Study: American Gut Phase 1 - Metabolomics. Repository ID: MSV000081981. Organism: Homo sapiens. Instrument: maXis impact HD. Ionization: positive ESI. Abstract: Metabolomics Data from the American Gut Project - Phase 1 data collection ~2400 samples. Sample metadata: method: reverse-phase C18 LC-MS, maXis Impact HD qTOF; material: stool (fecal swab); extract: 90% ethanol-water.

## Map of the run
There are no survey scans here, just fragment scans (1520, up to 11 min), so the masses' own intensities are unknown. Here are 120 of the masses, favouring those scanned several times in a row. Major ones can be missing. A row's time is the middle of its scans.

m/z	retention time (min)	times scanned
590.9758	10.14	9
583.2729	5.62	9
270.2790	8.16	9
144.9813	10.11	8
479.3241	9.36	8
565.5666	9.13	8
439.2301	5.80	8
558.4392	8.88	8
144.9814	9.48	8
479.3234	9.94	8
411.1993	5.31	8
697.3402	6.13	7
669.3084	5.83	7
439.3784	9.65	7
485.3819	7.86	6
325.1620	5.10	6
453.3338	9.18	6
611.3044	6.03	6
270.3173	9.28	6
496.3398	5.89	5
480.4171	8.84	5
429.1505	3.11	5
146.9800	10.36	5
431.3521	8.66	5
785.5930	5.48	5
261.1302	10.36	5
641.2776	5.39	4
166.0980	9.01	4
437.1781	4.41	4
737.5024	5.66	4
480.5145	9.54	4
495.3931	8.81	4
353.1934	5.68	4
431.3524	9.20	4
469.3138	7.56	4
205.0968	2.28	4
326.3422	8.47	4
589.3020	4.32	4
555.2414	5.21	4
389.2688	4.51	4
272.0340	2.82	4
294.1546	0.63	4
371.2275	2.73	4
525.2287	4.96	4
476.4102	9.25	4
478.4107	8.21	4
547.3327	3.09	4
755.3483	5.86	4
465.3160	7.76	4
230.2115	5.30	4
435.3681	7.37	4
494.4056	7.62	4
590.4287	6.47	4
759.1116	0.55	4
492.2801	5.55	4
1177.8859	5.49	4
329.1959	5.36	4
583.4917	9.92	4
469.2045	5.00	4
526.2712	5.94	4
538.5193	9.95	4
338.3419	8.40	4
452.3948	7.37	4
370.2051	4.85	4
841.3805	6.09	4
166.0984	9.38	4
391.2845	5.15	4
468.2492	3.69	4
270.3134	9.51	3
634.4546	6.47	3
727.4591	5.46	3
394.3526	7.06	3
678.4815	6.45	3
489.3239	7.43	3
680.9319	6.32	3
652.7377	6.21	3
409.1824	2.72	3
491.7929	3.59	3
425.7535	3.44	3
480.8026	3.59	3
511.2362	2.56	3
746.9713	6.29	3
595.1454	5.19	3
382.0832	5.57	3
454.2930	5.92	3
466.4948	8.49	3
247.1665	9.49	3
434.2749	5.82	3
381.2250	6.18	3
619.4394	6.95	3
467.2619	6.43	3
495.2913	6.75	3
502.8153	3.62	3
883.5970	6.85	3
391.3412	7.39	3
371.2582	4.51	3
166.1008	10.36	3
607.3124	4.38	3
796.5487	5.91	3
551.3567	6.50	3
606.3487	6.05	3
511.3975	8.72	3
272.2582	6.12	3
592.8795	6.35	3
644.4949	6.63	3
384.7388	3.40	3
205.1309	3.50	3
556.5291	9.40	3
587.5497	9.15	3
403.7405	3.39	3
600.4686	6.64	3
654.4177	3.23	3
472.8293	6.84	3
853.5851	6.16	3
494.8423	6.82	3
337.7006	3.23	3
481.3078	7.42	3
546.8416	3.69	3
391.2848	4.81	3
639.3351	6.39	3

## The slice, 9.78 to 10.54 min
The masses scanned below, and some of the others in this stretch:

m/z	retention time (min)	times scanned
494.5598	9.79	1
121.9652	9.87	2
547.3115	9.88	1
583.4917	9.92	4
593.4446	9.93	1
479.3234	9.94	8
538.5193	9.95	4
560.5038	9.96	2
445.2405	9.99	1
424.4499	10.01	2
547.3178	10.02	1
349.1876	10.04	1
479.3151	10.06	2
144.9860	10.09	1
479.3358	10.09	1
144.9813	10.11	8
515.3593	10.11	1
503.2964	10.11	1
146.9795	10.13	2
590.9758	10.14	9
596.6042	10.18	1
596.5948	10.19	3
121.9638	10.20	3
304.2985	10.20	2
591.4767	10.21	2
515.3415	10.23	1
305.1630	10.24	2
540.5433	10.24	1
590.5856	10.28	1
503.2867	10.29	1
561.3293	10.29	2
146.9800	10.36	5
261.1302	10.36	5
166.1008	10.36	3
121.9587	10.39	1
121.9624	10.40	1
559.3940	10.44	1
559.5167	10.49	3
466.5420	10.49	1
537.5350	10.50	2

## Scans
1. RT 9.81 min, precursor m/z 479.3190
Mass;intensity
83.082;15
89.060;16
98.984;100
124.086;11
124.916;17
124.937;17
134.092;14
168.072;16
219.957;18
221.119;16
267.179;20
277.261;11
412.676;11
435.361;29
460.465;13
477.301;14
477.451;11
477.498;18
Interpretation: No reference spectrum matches. No formula scored well. Small ions: 124.086 C6H10N3+, 89.060 C4H9O2+.

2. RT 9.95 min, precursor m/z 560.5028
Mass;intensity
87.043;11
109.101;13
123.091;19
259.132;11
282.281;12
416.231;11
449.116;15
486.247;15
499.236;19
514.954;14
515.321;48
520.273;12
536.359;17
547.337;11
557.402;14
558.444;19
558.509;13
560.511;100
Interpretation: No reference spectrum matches. No formula scored well. Small ions: 123.091 C7H11N2+, 109.101 C8H13+, 87.043 C4H7O2+.

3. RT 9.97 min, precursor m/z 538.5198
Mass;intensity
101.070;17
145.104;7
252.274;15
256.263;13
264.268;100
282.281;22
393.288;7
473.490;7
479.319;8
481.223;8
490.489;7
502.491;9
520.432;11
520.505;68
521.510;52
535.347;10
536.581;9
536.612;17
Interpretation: Likely formula C34H67NO3 ([M+H]+, ion C34H68NO3+).

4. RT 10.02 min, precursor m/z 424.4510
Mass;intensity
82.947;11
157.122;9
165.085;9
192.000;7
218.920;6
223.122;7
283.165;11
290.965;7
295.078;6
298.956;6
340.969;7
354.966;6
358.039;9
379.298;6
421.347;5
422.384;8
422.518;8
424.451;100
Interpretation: Best ion formula, uncertain: C28H58NO+. A better scan would help confirm this.

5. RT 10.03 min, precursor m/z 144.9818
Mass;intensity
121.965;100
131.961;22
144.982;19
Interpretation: Reads as inorganic or metal-containing ion.

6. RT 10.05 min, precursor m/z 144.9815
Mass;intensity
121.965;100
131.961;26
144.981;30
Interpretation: Reads as inorganic or metal-containing ion.

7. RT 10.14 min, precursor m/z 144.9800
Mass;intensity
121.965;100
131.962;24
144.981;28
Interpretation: Reads as inorganic or metal-containing ion.

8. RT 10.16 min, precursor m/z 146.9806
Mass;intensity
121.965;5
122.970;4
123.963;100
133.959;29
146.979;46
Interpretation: Reads as inorganic or metal-containing ion.

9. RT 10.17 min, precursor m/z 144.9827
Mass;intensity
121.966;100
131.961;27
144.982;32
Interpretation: Reads as inorganic or metal-containing ion.

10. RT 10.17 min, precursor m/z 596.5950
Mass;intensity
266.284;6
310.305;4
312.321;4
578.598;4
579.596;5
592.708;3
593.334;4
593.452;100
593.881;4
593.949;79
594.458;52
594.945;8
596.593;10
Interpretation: Best ion formula, uncertain: C38H78NO3+. Much of the strong signal is not assigned to this ion.

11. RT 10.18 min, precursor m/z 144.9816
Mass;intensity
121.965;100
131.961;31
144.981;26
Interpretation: Best ion formula, uncertain: C2H7ClO3P+. A better scan would help confirm this. Much of the strong signal is not assigned to this ion.

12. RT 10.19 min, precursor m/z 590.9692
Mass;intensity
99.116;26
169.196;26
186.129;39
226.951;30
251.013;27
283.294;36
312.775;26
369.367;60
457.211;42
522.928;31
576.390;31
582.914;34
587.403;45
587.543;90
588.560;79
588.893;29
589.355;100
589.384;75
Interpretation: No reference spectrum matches. No formula scored well. Small ions: 99.116 C7H15+.

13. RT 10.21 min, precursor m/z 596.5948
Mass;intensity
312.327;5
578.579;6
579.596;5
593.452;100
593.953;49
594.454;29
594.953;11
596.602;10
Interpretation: Best ion formula, uncertain: C38H78NO3+. Much of the strong signal is not assigned to this ion.

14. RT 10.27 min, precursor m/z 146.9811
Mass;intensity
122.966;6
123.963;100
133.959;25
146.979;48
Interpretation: Reads as inorganic or metal-containing ion.

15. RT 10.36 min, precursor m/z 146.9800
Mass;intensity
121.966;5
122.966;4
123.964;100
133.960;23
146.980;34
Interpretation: Reads as inorganic or metal-containing ion.

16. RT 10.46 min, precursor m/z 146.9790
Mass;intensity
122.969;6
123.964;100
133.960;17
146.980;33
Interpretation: Reads as inorganic or metal-containing ion.

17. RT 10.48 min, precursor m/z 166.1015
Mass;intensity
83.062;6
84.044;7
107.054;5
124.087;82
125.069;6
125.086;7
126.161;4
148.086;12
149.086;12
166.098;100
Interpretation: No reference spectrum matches. No formula scored well.

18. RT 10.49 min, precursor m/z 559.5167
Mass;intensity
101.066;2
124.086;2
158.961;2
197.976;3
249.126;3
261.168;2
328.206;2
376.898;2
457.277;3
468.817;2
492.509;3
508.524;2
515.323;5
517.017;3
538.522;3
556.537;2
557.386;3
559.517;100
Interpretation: Best ion formula, uncertain: C34H68N2NaO2+. Another ion of the same compound would help confirm this.

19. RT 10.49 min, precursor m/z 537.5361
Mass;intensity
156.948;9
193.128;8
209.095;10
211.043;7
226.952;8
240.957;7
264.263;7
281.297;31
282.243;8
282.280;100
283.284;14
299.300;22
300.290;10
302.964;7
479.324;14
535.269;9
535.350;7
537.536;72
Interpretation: Likely formula C34H68N2O2 ([M+H]+, ion C34H69N2O2+).
Annotated peaks: 537.536 C34H69N2O2+ precursor; 300.290 C18H38NO2+; 282.280 C18H36NO+; 282.243 C17H32NO2+
Candidates for C34H68N2O2 [M+H]+, with the chance of each: N-[2-(hexadecanoylamino)ethyl]hexadecanamide, CCCCCCCCCCCCCCCC(=O)NCCNC(=O)CCCCCCCCCCCCCCC 0.38; 2-hexyl-N-[2-(2-hexyldecanoylamino)ethyl]decanamide, CCCCCCCCC(CCCCCC)C(=O)NCCNC(=O)C(CCCCCC)CCCCCCCC 0.05; something else 0.57

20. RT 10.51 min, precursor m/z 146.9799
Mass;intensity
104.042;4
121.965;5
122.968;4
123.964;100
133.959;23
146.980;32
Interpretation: Reads as inorganic or metal-containing ion.

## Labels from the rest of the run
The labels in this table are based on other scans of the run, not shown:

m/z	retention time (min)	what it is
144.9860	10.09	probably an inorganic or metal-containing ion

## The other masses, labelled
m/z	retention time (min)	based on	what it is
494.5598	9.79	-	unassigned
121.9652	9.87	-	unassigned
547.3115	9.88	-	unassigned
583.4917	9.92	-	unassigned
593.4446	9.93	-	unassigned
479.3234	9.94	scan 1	unassigned
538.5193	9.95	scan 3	probably C34H67NO3 [M+H]+
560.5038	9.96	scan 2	unassigned
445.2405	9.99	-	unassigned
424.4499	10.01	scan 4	tentatively C28H58NO+
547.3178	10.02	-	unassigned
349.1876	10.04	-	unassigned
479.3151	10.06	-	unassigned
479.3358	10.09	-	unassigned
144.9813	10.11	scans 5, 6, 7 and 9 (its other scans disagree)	probably an inorganic or metal-containing ion
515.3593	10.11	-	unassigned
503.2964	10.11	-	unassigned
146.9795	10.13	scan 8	probably an inorganic or metal-containing ion
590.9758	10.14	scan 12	unassigned
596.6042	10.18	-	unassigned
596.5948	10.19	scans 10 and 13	tentatively C38H78NO3+ (the spectrum may be mixed)
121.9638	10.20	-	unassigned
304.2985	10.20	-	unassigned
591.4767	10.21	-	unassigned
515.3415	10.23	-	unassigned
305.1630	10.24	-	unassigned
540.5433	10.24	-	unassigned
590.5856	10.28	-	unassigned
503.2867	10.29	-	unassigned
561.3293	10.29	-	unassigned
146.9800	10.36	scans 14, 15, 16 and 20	probably an inorganic or metal-containing ion
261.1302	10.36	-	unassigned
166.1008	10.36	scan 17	unassigned
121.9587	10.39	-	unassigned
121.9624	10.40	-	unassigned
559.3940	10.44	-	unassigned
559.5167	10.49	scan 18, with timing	probably [M+Na]+ of the molecule that gives 537.5350 (C34H68N2O2)
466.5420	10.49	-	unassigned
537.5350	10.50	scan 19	probably C34H68N2O2 [M+H]+

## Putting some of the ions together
- At 10.50 min, 2 masses probably come from one molecule, C34H68N2O2: 537.5350 [M+H]+ and 559.5167 [M+Na]+.